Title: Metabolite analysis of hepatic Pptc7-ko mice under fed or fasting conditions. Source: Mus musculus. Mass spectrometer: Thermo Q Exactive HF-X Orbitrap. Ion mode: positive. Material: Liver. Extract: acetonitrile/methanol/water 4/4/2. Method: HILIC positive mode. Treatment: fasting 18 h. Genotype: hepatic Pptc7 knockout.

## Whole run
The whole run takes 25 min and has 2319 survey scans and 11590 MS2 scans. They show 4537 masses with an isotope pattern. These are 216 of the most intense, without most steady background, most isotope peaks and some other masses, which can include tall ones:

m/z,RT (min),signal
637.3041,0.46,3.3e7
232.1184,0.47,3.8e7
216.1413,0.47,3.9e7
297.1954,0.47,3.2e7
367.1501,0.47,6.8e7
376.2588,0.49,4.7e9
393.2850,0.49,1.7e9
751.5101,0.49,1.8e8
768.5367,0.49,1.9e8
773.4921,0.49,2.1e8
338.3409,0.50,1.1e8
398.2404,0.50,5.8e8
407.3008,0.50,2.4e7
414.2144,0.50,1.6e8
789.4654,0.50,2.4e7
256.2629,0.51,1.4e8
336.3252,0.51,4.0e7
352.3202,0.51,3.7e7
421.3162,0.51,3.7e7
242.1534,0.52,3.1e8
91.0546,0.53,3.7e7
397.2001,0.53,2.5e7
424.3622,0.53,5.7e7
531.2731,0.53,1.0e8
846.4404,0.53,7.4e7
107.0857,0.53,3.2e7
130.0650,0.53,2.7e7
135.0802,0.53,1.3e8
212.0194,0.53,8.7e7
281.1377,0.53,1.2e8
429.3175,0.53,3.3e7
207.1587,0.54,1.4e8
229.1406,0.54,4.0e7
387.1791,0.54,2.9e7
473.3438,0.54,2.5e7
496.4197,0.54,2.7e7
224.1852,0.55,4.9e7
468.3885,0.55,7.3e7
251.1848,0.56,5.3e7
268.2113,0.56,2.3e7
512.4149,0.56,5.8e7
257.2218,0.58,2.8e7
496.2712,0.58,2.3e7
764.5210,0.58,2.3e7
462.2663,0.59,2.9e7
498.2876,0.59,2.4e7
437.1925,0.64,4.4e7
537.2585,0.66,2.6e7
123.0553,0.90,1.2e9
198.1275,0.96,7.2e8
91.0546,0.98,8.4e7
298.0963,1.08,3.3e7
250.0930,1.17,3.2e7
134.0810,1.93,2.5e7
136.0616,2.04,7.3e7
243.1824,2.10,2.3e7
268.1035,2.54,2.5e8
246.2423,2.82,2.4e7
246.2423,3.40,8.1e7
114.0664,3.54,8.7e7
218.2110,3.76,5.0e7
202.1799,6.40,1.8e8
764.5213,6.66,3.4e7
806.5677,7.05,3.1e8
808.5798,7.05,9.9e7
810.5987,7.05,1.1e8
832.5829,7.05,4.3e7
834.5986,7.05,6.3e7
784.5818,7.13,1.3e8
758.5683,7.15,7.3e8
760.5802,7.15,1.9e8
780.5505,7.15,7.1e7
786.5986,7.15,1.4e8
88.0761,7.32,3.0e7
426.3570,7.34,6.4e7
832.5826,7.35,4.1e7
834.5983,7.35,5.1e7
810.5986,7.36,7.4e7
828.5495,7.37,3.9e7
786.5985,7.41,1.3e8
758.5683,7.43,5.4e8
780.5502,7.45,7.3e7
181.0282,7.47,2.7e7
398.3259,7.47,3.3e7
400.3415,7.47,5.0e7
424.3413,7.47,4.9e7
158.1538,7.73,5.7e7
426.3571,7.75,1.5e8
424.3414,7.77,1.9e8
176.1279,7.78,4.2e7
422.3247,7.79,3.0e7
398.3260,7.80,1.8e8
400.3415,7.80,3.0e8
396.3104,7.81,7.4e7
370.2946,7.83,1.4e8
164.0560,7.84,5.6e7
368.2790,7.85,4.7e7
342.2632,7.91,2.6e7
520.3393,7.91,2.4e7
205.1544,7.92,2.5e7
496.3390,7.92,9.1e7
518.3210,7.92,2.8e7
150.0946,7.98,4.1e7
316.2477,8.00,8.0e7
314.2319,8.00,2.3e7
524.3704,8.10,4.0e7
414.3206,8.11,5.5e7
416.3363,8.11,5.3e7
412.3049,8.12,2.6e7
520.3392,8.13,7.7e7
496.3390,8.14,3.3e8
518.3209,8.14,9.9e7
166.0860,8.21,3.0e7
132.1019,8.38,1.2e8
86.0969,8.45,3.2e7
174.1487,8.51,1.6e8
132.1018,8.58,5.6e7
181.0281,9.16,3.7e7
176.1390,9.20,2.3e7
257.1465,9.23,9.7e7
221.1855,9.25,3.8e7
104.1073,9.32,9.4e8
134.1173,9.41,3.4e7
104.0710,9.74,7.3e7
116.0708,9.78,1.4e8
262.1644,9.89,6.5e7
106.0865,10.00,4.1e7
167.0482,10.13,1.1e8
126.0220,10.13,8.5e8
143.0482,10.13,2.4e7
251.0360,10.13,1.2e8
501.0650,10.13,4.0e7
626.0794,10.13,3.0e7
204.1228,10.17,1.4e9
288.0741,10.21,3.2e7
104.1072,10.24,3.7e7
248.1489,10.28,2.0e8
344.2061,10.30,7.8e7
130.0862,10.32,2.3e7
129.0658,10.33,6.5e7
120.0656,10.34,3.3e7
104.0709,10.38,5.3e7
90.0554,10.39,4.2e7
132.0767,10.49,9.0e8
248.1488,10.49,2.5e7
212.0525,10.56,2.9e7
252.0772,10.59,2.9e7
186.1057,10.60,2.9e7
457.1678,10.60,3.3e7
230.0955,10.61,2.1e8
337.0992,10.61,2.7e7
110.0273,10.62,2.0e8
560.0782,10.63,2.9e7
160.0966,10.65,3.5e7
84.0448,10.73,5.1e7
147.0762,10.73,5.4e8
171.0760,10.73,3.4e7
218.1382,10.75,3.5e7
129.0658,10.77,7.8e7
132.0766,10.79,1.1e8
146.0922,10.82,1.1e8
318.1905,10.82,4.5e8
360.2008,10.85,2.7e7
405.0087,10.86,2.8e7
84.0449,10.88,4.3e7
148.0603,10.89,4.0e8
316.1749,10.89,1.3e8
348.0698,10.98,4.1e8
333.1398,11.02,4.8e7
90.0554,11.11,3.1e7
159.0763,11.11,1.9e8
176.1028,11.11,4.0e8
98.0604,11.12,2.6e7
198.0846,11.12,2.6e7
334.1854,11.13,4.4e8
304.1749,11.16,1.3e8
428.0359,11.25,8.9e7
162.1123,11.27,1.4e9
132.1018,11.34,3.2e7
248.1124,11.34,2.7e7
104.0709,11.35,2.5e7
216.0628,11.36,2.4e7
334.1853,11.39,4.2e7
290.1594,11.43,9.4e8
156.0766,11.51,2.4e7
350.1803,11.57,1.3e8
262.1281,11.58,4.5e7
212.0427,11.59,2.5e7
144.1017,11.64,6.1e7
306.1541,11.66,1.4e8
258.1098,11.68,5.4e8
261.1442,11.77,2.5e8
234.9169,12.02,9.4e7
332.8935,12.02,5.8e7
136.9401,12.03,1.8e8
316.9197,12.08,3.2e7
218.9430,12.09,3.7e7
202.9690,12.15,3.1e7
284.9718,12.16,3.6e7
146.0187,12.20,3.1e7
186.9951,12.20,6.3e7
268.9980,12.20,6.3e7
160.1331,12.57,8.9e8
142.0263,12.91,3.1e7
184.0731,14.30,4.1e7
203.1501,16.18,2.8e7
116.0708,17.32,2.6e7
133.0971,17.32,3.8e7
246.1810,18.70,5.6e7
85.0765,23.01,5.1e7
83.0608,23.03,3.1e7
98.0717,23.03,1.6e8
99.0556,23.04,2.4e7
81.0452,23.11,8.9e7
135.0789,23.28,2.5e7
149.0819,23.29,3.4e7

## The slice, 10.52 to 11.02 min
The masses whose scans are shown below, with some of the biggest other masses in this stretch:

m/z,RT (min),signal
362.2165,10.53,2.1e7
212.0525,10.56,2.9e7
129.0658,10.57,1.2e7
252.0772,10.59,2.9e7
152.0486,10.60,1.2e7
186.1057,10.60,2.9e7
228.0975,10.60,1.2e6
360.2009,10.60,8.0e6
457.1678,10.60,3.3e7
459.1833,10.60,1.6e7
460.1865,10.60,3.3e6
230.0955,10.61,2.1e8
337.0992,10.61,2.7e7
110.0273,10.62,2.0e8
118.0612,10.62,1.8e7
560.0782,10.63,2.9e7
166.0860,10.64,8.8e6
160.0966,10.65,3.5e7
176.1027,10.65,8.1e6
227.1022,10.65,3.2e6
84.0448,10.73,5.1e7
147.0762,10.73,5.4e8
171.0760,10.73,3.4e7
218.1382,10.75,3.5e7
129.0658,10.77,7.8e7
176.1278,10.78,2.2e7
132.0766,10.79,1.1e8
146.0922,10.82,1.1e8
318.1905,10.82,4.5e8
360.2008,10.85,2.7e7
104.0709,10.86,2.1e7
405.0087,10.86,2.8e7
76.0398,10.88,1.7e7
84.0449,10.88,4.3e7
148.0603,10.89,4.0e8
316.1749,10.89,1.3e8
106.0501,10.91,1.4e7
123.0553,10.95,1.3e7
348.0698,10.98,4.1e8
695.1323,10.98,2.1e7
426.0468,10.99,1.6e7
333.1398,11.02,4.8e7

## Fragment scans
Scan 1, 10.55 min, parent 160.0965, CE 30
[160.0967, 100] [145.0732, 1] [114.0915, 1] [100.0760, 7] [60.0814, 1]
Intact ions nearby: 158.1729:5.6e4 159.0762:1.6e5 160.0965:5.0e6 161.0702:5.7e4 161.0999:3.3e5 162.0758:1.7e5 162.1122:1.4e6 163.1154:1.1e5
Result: Ion C7H14NO3+, likely [M+H]+ of C7H13NO3; structure open. Estimated probability 0.83.
Peaks: m/z 60.0814 C3H10N+; m/z 100.0760 C5H10NO+ (C2H4O2 lost); m/z 114.0915 C6H12NO+ (CH2O2 lost); m/z 160.0967 C7H14NO3+ precursor

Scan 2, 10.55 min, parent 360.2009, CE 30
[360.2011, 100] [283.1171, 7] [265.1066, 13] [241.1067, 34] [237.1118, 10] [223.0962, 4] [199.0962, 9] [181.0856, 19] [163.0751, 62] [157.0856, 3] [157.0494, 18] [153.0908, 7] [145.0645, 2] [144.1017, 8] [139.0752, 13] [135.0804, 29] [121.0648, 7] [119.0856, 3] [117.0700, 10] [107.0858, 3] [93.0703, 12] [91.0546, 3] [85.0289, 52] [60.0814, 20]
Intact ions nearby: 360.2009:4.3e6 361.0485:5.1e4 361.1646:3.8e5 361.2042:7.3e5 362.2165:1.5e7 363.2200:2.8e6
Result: Tentatively the lipid CAR 10:2;O3 (C17H29NO7, [M+H]+). Estimated probability 0.79.
Peaks: m/z 60.0814 C3H10N+; m/z 85.0289 C4H5O2+; m/z 91.0546 C7H7+; m/z 93.0703 C7H9+; m/z 107.0858 C8H11+; m/z 117.0700 C9H9+; m/z 119.0856 C9H11+; m/z 121.0648 C8H9O+; m/z 135.0804 C9H11O+; m/z 139.0752 C8H11O2+; m/z 144.1017 C7H14NO2+; m/z 153.0908 C9H13O2+; m/z 157.0494 C7H9O4+; m/z 157.0856 C8H13O3+; m/z 163.0751 C10H11O2+; m/z 181.0856 C10H13O3+; m/z 199.0962 C10H15O4+; m/z 241.1067 C12H17O5+; m/z 265.1066 C14H17O5+; m/z 283.1171 C14H19O6+; m/z 360.2011 C17H30NO7+ precursor

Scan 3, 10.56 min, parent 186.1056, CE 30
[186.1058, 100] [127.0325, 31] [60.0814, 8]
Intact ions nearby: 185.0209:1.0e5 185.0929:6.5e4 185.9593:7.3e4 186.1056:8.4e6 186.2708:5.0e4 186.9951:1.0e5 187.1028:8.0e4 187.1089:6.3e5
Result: Ion formula C8H16N3S+; adduct and structure open. Possibly formed in the source. Estimated probability 1.00.
Peaks: m/z 60.0814 C3H10N+; m/z 127.0325 C5H7N2S+ (C3H9N lost); m/z 186.1058 C8H16N3S+ precursor

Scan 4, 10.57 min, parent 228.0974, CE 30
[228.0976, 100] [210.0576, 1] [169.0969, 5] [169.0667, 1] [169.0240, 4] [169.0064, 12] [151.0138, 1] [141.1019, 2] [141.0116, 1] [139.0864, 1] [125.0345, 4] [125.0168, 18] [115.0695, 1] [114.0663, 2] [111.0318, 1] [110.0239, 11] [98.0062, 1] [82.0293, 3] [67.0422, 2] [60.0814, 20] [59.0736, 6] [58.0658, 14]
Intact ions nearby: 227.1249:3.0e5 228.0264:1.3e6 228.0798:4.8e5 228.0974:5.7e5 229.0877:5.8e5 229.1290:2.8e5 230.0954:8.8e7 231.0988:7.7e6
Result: Best ion formula, uncertain: C9H14N3O4+. Estimated probability 0.60. The spectrum may be mixed.
Peaks: m/z 58.0658 C3H8N+; m/z 60.0814 C3H10N+; m/z 82.0293 C4H4NO+; m/z 110.0239 C5H4NO2+; m/z 114.0663 C4H8N3O+; m/z 125.0345 C5H5N2O2+; m/z 139.0864 C7H11N2O+ (C2H3NO3 lost); m/z 141.1019 C7H13N2O+ (C2HNO3 lost); m/z 169.0240 C6H5N2O4+ (C3H9N lost); m/z 169.0969 C8H13N2O2+ (CHNO2 lost); m/z 228.0976 C9H14N3O4+ precursor

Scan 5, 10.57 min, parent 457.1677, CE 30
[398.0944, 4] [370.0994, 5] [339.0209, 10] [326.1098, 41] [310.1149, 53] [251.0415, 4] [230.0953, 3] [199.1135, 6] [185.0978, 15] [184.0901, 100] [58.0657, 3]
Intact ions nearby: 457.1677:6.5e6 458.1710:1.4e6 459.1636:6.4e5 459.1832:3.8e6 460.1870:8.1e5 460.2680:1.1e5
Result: Unknown.

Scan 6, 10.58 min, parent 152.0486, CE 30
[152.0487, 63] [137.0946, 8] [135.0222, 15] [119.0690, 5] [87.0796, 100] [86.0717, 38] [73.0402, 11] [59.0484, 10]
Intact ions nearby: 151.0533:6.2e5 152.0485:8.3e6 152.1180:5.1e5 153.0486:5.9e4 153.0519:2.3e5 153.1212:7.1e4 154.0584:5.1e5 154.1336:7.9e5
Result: Tentatively hypotaurocyamine, N=C(N)NCCS(=O)O (C3H9N3O2S, [M+H]+). Estimated probability 0.68.
Peaks: m/z 73.0402 C2H5N2O+ (CH5NOS lost); m/z 86.0717 C3H8N3+ (H2O2S lost); m/z 135.0222 C3H7N2O2S+ (NH3 lost); m/z 152.0487 C3H10N3O2S+ precursor
Possible structures for C3H9N3O2S [M+H]+ (probability): hypotaurocyamine, N=C(N)NCCS(=O)O: 68%; not listed: 32%

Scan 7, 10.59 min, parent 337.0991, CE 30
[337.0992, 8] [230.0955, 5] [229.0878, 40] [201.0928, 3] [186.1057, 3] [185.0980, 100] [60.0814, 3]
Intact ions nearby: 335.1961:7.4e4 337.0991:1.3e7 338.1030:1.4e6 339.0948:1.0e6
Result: Ranked ion formulas (unconfirmed): C11H21N4O4S2+, score 0.21.

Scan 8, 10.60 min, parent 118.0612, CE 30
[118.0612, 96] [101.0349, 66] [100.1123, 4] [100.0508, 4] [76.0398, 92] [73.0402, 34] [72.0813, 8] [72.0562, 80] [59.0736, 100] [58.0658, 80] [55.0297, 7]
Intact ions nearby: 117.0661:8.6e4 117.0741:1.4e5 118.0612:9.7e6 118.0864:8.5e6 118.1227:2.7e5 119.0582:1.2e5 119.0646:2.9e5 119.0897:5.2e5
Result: Ion C3H8N3O2+, likely [M+H]+ of C3H7N3O2; structure open. Estimated probability 0.99.
Peaks: m/z 55.0297 C2H3N2+ (CH5NO2 lost); m/z 73.0402 C2H5N2O+ (CH3NO lost); m/z 76.0398 C2H6NO2+ (CH2N2 lost); m/z 101.0349 C3H5N2O2+ (NH3 lost); m/z 118.0612 C3H8N3O2+ precursor

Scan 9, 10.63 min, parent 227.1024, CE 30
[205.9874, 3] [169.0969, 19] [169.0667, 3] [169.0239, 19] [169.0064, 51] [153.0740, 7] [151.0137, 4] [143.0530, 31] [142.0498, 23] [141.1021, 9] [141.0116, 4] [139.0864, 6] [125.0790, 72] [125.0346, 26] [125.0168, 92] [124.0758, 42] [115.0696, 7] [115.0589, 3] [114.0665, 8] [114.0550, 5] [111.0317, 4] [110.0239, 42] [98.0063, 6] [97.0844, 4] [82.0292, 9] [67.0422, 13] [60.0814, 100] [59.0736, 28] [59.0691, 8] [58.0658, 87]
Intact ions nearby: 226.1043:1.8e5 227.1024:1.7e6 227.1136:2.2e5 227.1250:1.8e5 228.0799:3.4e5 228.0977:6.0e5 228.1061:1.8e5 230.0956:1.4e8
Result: Best ion formula, uncertain: C10H15N2O4+. A better scan would help confirm this. Estimated probability 0.71.
Peaks: m/z 58.0658 C3H8N+; m/z 60.0814 C3H10N+; m/z 82.0292 C4H4NO+; m/z 110.0239 C5H4NO2+; m/z 114.0550 C5H8NO2+; m/z 124.0758 C7H10NO+; m/z 125.0346 C5H5N2O2+; m/z 139.0864 C7H11N2O+ (C3H4O3 lost); m/z 141.1021 C7H13N2O+ (C3H2O3 lost); m/z 142.0498 C6H8NO3+ (C4H7NO lost); m/z 169.0239 C6H5N2O4+ (C4H10 lost); m/z 169.0969 C8H13N2O2+ (C2H2O2 lost)
Possible structures for C10H14N2O4 [M+H]+ (probability): Porphobilinogen, NCc1[nH]cc(CCC(=O)O)c1CC(=O)O: 19%; not listed: 81%

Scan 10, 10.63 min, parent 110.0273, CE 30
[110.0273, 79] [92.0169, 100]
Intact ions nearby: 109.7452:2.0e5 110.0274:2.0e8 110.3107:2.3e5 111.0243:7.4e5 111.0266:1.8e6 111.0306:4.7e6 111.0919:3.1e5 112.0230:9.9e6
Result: Best ion formula, uncertain: C2H8NO2S+. Estimated probability 0.78.
Peaks: m/z 92.0169 C2H6NOS+ (H2O lost); m/z 110.0273 C2H8NO2S+ precursor
Possible structures for C2H7NO2S [M+H]+ (probability): Hypotaurine, NCCS(=O)O: 44%; C=S(=O)(O)NC: 4%; not listed: 52%

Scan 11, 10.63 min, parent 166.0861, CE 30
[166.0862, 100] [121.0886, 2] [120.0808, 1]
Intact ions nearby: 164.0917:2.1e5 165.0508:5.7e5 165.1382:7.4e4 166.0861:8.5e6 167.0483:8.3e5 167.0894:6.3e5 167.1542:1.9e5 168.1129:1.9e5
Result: Ion C9H12NO2+, likely [M+H]+ of C9H11NO2; structure open. A better scan would help confirm this. Estimated probability 0.76.
Peaks: m/z 120.0808 C8H10N+ (CH2O2 lost); m/z 121.0886 C8H11N+•; m/z 166.0862 C9H12NO2+ precursor

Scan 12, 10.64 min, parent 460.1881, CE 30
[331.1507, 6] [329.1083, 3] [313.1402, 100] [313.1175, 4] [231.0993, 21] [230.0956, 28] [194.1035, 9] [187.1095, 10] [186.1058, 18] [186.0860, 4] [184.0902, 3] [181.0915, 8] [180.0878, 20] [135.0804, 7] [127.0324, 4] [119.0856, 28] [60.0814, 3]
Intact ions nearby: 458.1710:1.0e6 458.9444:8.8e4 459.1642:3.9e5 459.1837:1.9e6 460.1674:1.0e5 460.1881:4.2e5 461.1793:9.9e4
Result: Low-mass fragments fit 135.0804 C9H11O+, 119.0856 C9H11+.

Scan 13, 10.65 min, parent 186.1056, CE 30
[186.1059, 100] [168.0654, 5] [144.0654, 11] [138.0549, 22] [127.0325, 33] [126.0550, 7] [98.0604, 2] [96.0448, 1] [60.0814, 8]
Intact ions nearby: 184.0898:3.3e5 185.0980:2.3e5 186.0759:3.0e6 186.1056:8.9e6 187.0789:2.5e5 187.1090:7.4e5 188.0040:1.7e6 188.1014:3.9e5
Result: Best ion formula, uncertain: C8H16N3S+. Possibly formed in the source.

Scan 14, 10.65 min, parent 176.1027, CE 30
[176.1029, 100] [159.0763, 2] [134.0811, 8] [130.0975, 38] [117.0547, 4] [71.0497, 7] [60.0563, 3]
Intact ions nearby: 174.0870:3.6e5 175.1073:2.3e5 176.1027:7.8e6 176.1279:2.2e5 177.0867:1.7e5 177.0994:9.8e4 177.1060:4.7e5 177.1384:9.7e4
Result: Tentatively 5-Guanidino-2-hydroxypentanoic acid, N=C(N)NCCCC(O)C(=O)O (C6H13N3O3, [M+H]+). Estimated probability 0.61.
Peaks: m/z 71.0497 C4H7O+; m/z 117.0547 C5H9O3+ (CH5N3 lost); m/z 130.0975 C5H12N3O+ (CH2O2 lost); m/z 134.0811 C5H12NO3+ (CH2N2 lost); m/z 159.0763 C6H11N2O3+ (NH3 lost); m/z 176.1029 C6H14N3O3+ precursor
Possible structures for C6H13N3O3 [M+H]+ (probability): 5-Guanidino-2-hydroxypentanoic acid, N=C(N)NCCCC(O)C(=O)O: 61%; not listed: 39%

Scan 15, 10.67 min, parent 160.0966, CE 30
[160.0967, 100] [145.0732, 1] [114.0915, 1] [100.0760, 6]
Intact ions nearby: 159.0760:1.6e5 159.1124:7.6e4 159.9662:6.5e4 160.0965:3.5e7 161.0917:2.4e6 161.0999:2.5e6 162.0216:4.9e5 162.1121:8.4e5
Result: Ion C7H14NO3+, likely [M+H]+ of C7H13NO3; structure open. Estimated probability 0.83.
Peaks: m/z 100.0760 C5H10NO+ (C2H4O2 lost); m/z 114.0915 C6H12NO+ (CH2O2 lost); m/z 160.0967 C7H14NO3+ precursor

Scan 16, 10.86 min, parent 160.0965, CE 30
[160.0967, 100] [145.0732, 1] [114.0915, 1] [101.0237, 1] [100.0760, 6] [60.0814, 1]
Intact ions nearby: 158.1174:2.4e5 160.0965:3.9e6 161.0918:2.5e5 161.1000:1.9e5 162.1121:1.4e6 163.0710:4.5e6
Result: Best ion formula, uncertain: C7H14NO3+. Estimated probability 0.78.
Peaks: m/z 60.0814 C3H10N+; m/z 100.0760 C5H10NO+ (C2H4O2 lost); m/z 101.0237 C4H5O3+ (C3H9N lost); m/z 114.0915 C6H12NO+ (CH2O2 lost); m/z 160.0967 C7H14NO3+ precursor

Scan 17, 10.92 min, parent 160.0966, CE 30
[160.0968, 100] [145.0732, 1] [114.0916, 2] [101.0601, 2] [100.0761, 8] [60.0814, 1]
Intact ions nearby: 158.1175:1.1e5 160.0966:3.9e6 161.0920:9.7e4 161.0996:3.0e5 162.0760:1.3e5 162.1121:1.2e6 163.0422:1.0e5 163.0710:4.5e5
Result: Ion formula C7H14NO3+; adduct and structure open. Estimated probability 0.98.
Peaks: m/z 60.0814 C3H10N+; m/z 100.0761 C5H10NO+ (C2H4O2 lost); m/z 101.0601 C5H9O2+ (C2H5NO lost); m/z 114.0916 C6H12NO+ (CH2O2 lost); m/z 160.0968 C7H14NO3+ precursor

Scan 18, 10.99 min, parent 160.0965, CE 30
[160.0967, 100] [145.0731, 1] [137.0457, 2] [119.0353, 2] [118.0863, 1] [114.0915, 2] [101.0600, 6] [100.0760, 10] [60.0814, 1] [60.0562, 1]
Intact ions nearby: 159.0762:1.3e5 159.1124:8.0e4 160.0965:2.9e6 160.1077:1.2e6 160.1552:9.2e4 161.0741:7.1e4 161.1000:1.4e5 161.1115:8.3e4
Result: Ion C7H14NO3+, likely [M+H]+ of C7H13NO3; structure open. Estimated probability 0.76.
Peaks: m/z 60.0814 C3H10N+; m/z 100.0760 C5H10NO+ (C2H4O2 lost); m/z 101.0600 C5H9O2+ (C2H5NO lost); m/z 114.0915 C6H12NO+ (CH2O2 lost); m/z 118.0863 C5H12NO2+ (C2H2O lost); m/z 160.0967 C7H14NO3+ precursor

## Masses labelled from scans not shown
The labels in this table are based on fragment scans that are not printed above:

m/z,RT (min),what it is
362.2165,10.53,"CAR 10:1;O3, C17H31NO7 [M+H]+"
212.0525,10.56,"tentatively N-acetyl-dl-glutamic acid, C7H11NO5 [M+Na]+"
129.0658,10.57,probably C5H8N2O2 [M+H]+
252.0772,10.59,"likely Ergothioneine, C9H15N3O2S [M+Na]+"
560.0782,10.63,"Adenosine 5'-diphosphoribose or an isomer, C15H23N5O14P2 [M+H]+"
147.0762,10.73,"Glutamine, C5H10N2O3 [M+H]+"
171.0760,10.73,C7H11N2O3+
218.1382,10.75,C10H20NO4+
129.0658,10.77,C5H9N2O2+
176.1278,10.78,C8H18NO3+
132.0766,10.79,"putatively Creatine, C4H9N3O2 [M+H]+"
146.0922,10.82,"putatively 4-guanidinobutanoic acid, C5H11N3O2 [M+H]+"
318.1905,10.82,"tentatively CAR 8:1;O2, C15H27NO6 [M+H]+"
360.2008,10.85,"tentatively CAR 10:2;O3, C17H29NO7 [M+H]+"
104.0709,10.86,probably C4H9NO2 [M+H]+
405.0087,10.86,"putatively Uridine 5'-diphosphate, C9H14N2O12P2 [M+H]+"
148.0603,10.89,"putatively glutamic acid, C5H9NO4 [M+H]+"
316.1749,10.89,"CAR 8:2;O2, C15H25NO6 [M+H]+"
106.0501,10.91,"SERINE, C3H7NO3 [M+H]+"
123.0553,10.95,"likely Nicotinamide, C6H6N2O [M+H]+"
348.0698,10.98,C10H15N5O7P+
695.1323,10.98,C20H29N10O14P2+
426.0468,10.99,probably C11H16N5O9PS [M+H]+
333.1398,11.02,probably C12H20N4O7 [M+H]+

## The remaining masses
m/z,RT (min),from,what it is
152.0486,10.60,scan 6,"tentatively hypotaurocyamine, C3H9N3O2S [M+H]+"
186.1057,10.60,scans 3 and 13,C8H16N3S+
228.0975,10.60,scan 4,tentatively C9H14N3O4+ (the spectrum may be mixed)
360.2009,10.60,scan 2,"tentatively CAR 10:2;O3, C17H29NO7 [M+H]+"
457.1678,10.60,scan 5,not assigned
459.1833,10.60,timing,probably [2M+H]+ of the molecule that gives 252.0772 (likely Ergothioneine)
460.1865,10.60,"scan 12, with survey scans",probably an isotope peak of 459.1833
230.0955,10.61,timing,probably [M+H]+ of the molecule that gives 252.0772 (likely Ergothioneine)
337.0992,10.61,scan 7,not assigned
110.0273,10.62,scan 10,tentatively C2H8NO2S+
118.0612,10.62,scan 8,probably C3H7N3O2 [M+H]+
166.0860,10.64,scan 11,probably C9H11NO2 [M+H]+
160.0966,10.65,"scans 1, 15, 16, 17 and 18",probably C7H13NO3 [M+H]+
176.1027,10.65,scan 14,"tentatively 5-Guanidino-2-hydroxypentanoic acid, C6H13N3O3 [M+H]+"
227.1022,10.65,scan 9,tentatively C10H15N2O4+
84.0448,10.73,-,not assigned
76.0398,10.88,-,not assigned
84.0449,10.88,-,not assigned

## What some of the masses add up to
- At 10.59 min, 3 masses probably come from one molecule, likely Ergothioneine (C9H15N3O2S): 252.0772 [M+Na]+, 230.0955 [M+H]+ and 459.1833 [2M+H]+.